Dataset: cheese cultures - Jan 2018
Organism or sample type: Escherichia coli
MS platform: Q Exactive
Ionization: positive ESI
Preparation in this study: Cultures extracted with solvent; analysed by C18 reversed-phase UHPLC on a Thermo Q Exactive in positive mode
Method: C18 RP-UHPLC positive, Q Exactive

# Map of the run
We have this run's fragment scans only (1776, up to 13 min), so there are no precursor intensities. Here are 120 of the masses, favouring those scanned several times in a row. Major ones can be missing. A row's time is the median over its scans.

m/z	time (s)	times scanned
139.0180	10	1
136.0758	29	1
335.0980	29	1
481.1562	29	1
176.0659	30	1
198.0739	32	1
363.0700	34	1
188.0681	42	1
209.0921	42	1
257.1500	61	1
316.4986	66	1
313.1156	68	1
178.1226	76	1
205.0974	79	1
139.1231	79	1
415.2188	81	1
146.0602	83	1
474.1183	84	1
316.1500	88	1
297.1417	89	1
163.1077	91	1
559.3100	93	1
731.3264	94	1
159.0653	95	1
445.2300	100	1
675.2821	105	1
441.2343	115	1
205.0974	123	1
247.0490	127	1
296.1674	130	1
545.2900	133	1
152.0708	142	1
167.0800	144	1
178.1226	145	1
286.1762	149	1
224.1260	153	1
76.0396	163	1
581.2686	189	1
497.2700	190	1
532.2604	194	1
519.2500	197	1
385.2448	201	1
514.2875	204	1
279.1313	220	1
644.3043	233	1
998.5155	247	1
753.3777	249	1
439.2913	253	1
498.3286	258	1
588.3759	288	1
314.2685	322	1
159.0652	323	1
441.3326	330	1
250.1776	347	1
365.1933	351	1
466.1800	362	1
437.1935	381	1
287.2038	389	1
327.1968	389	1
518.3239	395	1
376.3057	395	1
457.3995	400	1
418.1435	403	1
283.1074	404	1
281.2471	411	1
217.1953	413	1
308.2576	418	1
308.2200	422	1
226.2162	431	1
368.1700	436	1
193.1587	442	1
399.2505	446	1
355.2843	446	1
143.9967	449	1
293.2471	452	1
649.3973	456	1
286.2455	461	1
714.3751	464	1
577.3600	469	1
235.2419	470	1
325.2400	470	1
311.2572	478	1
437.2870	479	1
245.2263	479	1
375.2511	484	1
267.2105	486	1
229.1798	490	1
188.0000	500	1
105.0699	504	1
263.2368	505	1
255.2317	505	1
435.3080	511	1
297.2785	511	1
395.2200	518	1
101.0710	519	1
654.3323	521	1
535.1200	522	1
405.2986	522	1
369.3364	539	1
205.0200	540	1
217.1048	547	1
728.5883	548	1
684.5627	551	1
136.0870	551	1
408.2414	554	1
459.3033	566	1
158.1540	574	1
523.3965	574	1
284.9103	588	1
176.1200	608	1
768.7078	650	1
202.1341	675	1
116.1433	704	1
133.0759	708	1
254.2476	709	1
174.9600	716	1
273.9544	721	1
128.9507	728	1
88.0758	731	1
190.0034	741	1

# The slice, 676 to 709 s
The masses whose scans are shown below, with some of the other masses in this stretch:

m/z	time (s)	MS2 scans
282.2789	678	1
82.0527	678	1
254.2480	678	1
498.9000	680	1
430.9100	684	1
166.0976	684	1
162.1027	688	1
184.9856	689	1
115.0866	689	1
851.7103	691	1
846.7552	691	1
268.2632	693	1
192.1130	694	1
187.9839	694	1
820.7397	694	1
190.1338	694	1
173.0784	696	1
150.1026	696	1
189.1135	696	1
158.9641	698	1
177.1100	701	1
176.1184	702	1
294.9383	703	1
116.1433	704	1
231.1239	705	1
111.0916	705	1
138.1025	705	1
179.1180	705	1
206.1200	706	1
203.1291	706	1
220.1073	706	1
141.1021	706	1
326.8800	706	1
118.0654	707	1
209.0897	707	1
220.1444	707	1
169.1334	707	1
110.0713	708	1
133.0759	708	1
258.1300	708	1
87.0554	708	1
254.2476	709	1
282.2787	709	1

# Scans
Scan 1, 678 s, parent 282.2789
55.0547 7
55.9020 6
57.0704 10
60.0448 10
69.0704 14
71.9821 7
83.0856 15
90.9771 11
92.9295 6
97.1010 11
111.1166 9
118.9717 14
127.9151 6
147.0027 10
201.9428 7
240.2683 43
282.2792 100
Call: The ion is C18H36NO+.
Fragment ions: 55.0547: C4H7+; 57.0704: C4H9+; 60.0448: C2H6NO+; 69.0704: C5H9+; 83.0856: C6H11+ (C12H25NO lost); 97.1010: C7H13+ (C11H23NO lost); 111.1166: C8H15+ (C10H21NO lost); 240.2683: C16H34N+ (C2H2O lost); 282.2792: precursor
Possible structures (probability): 0.13 CCCCCCC=CCCCCCCCCNC(C)=O as [M+H]+ (in silico); 0.08 N-[(2S,3R)-3-hydroxyhexadecan-2-yl]acetamide, CCCCCCCCCCCCCC(O)C(C)NC(C)=O as [M+H-H2O]+; 0.79 other

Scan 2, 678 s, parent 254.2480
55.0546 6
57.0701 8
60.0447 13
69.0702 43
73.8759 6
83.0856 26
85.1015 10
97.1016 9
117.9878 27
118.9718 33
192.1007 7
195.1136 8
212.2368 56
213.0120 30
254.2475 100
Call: The ion is C16H32NO+.
Fragment ions: 55.0546: C4H7+ (C12H25NO lost); 57.0701: C4H9+ (C12H23NO lost); 60.0447: C2H6NO+ (C14H26 lost); 69.0702: C5H9+ (C11H23NO lost); 83.0856: C6H11+ (C10H21NO lost); 85.1015: C6H13+ (C10H19NO lost); 97.1016: C7H13+ (C9H19NO lost); 212.2368: C14H30N+ (C2H2O lost); 254.2475: precursor
Possible structures (probability): 0.24 N-(3-hydroxytetradecan-2-yl)acetamide, CCCCCCCCCCCC(O)C(C)NC(C)=O as [M+H-H2O]+; 0.15 N-[(Z)-tetradec-9-enyl]acetamide, CCCCC=CCCCCCCCCNC(C)=O as [M+H]+; 0.61 other

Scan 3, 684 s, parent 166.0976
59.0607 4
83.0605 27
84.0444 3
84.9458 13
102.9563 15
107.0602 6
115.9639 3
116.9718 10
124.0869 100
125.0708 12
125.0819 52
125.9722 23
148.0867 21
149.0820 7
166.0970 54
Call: Likely formula C8H11N3O ([M+H]+, ion C8H12N3O+).
Fragment ions: 83.0605: C4H7N2+ (C4H5NO lost); 107.0602: C6H7N2+ (C2H5NO lost); 124.0869: C6H10N3+ (C2H2O lost); 125.0708: C6H9N2O+ (C2H3N lost); 148.0867: C8H10N3+ (H2O lost); 166.0970: precursor
Possible structures for C8H11N3O [M+H]+ (probability): 0.08 N-(4,6-dimethylpyrimidin-2-yl)acetamide, CC(=O)Nc1nc(C)cc(C)n1; 0.04 N-(2,6-dimethylpyrimidin-4-yl)acetamide, CC(=O)Nc1cc(C)nc(C)n1 (in silico); 0.04 1-(4,6-dimethyl-1,3,5-triazin-2-yl)propan-2-one, CC(=O)Cc1nc(C)nc(C)n1; 0.84 other

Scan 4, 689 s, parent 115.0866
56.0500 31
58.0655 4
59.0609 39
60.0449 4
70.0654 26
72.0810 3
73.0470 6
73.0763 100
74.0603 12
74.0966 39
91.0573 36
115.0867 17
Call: Likely formula C5H10N2O ([M+H]+, ion C5H11N2O+).
Fragment ions: 56.0500: C3H6N+ (C2H5NO lost); 58.0655: C3H8N+ (C2H3NO lost); 59.0609: C2H7N2+ (C3H4O lost); 60.0449: C2H6NO+ (C3H5N lost); 70.0654: C4H8N+ (CH3NO lost); 73.0763: C3H9N2+ (C2H2O lost); 74.0603: C3H8NO+ (C2H3N lost); 115.0867: precursor
Possible structures for C5H10N2O [M+H]+ (probability): 0.07 N-ethanimidoyl-N-methylacetamide, CC(=N)N(C)C(C)=O; 0.05 N-(1-aminopropylidene)acetamide, CCC(N)=NC(C)=O; 0.88 other

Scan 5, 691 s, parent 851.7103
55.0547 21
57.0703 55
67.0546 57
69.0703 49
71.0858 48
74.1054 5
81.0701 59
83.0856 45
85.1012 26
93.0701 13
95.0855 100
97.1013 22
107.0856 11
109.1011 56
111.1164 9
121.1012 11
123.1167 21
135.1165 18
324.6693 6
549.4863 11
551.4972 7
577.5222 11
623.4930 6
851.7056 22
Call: Likely formula C53H96O6 ([M+Na]+, ion C53H96NaO6+).
Fragment ions: 55.0547: C4H7+; 57.0703: C4H9+; 67.0546: C5H7+; 69.0703: C5H9+; 71.0858: C5H11+; 81.0701: C6H9+; 83.0856: C6H11+; 85.1012: C6H13+; 93.0701: C7H9+; 95.0855: C7H11+; 97.1013: C7H13+; 107.0856: C8H11+; 109.1011: C8H13+; 111.1164: C8H15+; 121.1012: C9H13+; 123.1167: C9H15+; 135.1165: C10H15+; 851.7056: precursor

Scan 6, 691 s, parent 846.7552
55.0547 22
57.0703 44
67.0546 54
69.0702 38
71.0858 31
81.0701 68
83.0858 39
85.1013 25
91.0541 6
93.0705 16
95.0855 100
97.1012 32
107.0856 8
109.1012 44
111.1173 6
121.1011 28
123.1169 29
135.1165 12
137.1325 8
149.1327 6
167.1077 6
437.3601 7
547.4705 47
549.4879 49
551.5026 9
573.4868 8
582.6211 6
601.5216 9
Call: Appears at about the same time as scan 5, and the two masses fit one molecule, C53H96O6, as [M+Na]+ there and [M+NH4]+ here. triacylglycerol; TG 50:3; C53H96O6; [M+NH4]+.
Fragment ions: 55.0547: C4H7+; 57.0703: C4H9+; 67.0546: C5H7+; 69.0702: C5H9+; 71.0858: C5H11+; 81.0701: C6H9+; 83.0858: C6H11+; 85.1013: C6H13+; 91.0541: C7H7+; 93.0705: C7H9+; 95.0855: C7H11+; 97.1012: C7H13+; 107.0856: C8H11+; 109.1012: C8H13+; 111.1173: C8H15+; 121.1011: C9H13+; 123.1169: C9H15+; 135.1165: C10H15+; 137.1325: C10H17+; 149.1327: C11H17+; 547.4705: C35H63O4+; 549.4879: C35H65O4+; 551.5026: C35H67O4+; 573.4868: C37H65O4+; 582.6211: C38H80NO2+; 601.5216: C39H69O4+

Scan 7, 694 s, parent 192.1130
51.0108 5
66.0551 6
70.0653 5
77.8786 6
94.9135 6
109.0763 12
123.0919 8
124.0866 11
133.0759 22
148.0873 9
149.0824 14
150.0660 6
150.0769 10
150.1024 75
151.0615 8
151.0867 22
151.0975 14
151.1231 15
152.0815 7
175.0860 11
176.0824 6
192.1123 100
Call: The ion is C10H14N3O+.
Fragment ions: 70.0653: C4H8N+ (C6H6N2O lost); 109.0763: C6H9N2+ (C4H5NO lost); 123.0919: C7H11N2+ (C3H3NO lost); 124.0866: C6H10N3+ (C4H4O lost); 133.0759: C8H9N2+ (C2H5NO lost); 148.0873: C8H10N3+ (C2H4O lost); 150.0660: C7H8N3O+ (C3H6 lost); 150.1024: C8H12N3+ (C2H2O lost); 151.0867: C8H11N2O+ (C2H3N lost); 152.0815: C7H10N3O+ (C3H4 lost); 175.0860: C10H11N2O+ (NH3 lost); 176.0824: C9H10N3O+ (CH4 lost); 192.1123: precursor

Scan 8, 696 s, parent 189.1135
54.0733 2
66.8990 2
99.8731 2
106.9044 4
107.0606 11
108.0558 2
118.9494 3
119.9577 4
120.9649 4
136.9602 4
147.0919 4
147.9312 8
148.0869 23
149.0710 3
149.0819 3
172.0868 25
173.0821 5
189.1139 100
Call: The ion is C10H13N4+.
Fragment ions: 107.0606: C6H7N2+ (C4H6N2 lost); 108.0558: C5H6N3+ (C5H7N lost); 147.0919: C9H11N2+ (CH2N2 lost); 148.0869: C8H10N3+ (C2H3N lost); 149.0819: C7H9N4+ (C3H4 lost); 172.0868: C10H10N3+ (NH3 lost); 173.0821: C9H9N4+ (CH4 lost); 189.1139: precursor

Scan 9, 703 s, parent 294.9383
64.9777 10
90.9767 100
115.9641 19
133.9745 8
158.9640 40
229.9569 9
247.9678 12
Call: Reads as salt cluster ion.

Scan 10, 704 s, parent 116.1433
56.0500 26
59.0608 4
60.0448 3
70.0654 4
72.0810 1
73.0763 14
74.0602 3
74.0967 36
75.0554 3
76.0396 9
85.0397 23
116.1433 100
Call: Likely formula C7H17N ([M+H]+, ion C7H18N+).

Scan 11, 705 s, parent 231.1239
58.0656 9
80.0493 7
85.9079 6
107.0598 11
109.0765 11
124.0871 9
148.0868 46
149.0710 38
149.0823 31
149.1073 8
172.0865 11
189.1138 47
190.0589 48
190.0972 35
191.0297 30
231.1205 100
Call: Precursor loses C2H2O to 189.1138. Low-mass fragments fit 172.0865 C10H10N3+, 149.1073 C9H13N2+, 149.0823 C7H9N4+, 148.0868 C8H10N3+, 124.0871 C6H10N3+, 109.0765 C6H9N2+, 107.0598 C6H7N2+, 80.0493 C5H6N+, 58.0656 C3H8N+.

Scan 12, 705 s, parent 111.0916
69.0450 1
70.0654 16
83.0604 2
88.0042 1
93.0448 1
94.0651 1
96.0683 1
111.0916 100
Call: The ion is C6H11N2+.
Fragment ions: 69.0450: C3H5N2+ (C3H6 lost); 70.0654: C4H8N+ (C2H3N lost); 83.0604: C4H7N2+ (C2H4 lost); 94.0651: C6H8N+ (NH3 lost); 111.0916: precursor

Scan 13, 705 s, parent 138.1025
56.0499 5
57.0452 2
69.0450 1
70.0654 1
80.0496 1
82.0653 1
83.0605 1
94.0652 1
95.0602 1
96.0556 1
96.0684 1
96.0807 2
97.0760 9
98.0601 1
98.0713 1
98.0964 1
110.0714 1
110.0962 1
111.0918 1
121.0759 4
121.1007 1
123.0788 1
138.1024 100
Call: The ion is C7H12N3+.
Fragment ions: 56.0499: C3H6N+ (C4H6N2 lost); 57.0452: C2H5N2+ (C5H7N lost); 69.0450: C3H5N2+ (C4H7N lost); 70.0654: C4H8N+ (C3H4N2 lost); 80.0496: C5H6N+ (C2H6N2 lost); 82.0653: C5H8N+ (C2H4N2 lost); 83.0605: C4H7N2+ (C3H5N lost); 94.0652: C6H8N+ (CH4N2 lost); 95.0602: C5H7N2+ (C2H5N lost); 96.0556: C4H6N3+ (C3H6 lost); 96.0807: C6H10N+ (CH2N2 lost); 97.0760: C5H9N2+ (C2H3N lost); 98.0713: C4H8N3+ (C3H4 lost); 98.0964: C6H12N+ (CN2 lost); 110.0714: C5H8N3+ (C2H4 lost); 111.0918: C6H11N2+ (HCN lost); 121.0759: C7H9N2+ (NH3 lost); 138.1024: precursor

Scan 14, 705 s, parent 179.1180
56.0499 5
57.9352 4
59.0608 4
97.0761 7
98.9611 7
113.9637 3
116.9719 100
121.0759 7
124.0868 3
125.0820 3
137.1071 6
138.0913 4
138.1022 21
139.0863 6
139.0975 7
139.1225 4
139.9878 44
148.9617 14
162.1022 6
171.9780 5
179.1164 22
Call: Ion formula probably C10H15N2O+. The call may need more than this one scan. Much of the strong signal is not assigned to this ion.

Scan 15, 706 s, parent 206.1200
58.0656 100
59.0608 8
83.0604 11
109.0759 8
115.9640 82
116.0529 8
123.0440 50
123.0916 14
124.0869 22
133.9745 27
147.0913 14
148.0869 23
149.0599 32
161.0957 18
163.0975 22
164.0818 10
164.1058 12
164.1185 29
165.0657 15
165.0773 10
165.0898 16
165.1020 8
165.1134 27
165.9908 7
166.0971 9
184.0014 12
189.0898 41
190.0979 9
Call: Low-mass fragments fit 58.0656 C3H8N+.

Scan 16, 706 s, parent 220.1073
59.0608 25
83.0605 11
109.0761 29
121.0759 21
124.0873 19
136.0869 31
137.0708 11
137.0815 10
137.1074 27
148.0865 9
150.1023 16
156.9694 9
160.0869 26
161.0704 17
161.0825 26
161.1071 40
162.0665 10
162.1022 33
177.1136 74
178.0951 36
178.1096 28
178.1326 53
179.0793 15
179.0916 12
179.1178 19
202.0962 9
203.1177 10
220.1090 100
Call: Precursor loses H2O to 202.0962, C2H4O2 to 160.0869. Low-mass fragments fit 162.1022 C9H12N3+, 161.1071 C10H13N2+, 160.0869 C9H10N3+, 150.1023 C8H12N3+, 148.0865 C8H10N3+, 137.1074 C8H13N2+, 137.0708 C7H9N2O+, 136.0869 C7H10N3+, 121.0759 C7H9N2+, 109.0761 C6H9N2+, 83.0605 C4H7N2+, 59.0608 C2H7N2+.

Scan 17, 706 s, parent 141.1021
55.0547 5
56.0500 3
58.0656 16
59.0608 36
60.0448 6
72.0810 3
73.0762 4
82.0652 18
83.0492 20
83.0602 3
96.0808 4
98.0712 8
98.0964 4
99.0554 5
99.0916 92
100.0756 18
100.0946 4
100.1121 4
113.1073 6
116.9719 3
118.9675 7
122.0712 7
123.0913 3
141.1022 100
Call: The ion is C7H13N2O+.
Fragment ions: 55.0547: C4H7+ (C3H6N2O lost); 58.0656: C3H8N+ (C4H5NO lost); 59.0608: C2H7N2+ (C5H6O lost); 60.0448: C2H6NO+ (C5H7N lost); 82.0652: C5H8N+ (C2H5NO lost); 83.0492: C5H7O+ (C2H6N2 lost); 98.0964: C6H12N+ (HNCO lost); 99.0554: C4H7N2O+ (C3H6 lost); 99.0916: C5H11N2+ (C2H2O lost); 100.0756: C5H10NO+ (C2H3N lost); 113.1073: C6H13N2+ (CO lost); 141.1022: precursor

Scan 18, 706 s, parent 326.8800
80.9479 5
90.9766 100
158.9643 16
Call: Reads as inorganic or metal-containing ion. This scan alone may not settle the call.

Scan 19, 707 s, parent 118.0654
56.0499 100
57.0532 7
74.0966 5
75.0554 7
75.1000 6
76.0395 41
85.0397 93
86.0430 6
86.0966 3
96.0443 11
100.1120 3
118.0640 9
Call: Ion formula probably C8H8N+.

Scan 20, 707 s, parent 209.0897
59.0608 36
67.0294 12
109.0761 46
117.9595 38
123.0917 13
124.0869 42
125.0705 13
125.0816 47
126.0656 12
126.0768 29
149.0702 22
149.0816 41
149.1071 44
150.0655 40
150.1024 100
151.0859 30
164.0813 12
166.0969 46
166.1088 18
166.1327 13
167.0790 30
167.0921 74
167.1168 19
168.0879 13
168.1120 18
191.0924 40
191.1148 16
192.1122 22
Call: The ion is C8H14N2NaO3+. Another ion of the same compound would help confirm this.
Fragment ions: 59.0608: C2H7N2+ (C6H7NaO3 lost); 67.0294: C3H3N2+ (C5H11NaO3 lost); 109.0761: C6H9N2+ (C2H5NaO3 lost); 123.0917: C7H11N2+ (CH3NaO3 lost); 125.0705: C6H9N2O+ (C2H5NaO2 lost); 149.0702: C8H9N2O+; 151.0859: C8H11N2O+; 167.0790: C6H12N2NaO2+ (C2H2O lost)

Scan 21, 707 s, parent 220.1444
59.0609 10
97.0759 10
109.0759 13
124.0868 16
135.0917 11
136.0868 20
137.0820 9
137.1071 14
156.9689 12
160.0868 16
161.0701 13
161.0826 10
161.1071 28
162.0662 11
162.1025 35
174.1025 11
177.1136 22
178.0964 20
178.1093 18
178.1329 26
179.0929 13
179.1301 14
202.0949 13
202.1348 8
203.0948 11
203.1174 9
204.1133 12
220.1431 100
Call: Likely formula C12H17N3O ([M+H]+, ion C12H18N3O+).
Fragment ions: 59.0609: C2H7N2+ (C10H11NO lost); 97.0759: C5H9N2+ (C7H9NO lost); 109.0759: C6H9N2+ (C6H9NO lost); 124.0868: C6H10N3+ (C6H8O lost); 135.0917: C8H11N2+ (C4H7NO lost); 136.0868: C7H10N3+ (C5H8O lost); 137.1071: C8H13N2+ (C4H5NO lost); 160.0868: C9H10N3+ (C3H8O lost); 161.0701: C9H9N2O+ (C3H9N lost); 161.0826: C10H11NO+•; 161.1071: C10H13N2+ (C2H5NO lost); 162.0662: C8H8N3O+ (C4H10 lost); 162.1025: C9H12N3+ (C3H6O lost); 174.1025: C10H12N3+ (C2H6O lost); 178.1093: C10H14N2O+•; 179.1301: C11H17NO+•; 202.1348: C12H16N3+ (H2O lost); 203.1174: C12H15N2O+ (NH3 lost); 204.1133: C11H14N3O+ (CH4 lost); 220.1431: precursor

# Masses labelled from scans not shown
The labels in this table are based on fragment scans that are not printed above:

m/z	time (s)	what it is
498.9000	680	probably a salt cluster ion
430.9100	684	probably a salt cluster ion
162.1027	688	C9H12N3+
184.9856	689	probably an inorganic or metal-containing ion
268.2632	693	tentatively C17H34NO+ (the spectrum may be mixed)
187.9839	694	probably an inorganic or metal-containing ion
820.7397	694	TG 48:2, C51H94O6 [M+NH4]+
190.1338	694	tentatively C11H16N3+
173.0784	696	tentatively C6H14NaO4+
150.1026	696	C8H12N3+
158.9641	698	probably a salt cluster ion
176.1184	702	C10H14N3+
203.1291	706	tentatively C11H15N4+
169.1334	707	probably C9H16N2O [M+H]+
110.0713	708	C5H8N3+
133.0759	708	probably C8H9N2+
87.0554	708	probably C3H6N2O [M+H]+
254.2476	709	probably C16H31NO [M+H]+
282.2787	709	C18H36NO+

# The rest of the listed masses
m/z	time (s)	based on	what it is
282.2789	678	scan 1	C18H36NO+
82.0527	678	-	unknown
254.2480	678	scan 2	C16H32NO+
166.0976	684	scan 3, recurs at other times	probably C8H11N3O [M+H]+ (perhaps background, or a peak's tail)
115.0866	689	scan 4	probably C5H10N2O [M+H]+
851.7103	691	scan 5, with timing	probably [M+Na]+ of the molecule that gives 846.7552 (TG 50:3)
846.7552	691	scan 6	TG 50:3, C53H96O6 [M+NH4]+
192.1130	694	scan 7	C10H14N3O+
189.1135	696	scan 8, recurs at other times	C10H13N4+ (perhaps background, or a peak's tail)
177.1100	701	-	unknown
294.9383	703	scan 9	probably a salt cluster ion
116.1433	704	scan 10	probably C7H17N [M+H]+
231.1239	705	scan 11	unknown
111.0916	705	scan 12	C6H11N2+
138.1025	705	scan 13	C7H12N3+
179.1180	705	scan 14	tentatively C10H15N2O+ (the spectrum may be mixed)
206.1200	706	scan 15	unknown
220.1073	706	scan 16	unknown
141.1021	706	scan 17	C7H13N2O+
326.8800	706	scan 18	probably an inorganic or metal-containing ion
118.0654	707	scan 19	tentatively C8H8N+
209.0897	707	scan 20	probably C8H14N2NaO3+
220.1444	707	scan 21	probably C12H17N3O [M+H]+
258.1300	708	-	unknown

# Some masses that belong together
- At 691 s, 2 masses probably come from one molecule, TG 50:3 (C53H96O6): 846.7552 [M+NH4]+ and 851.7103 [M+Na]+.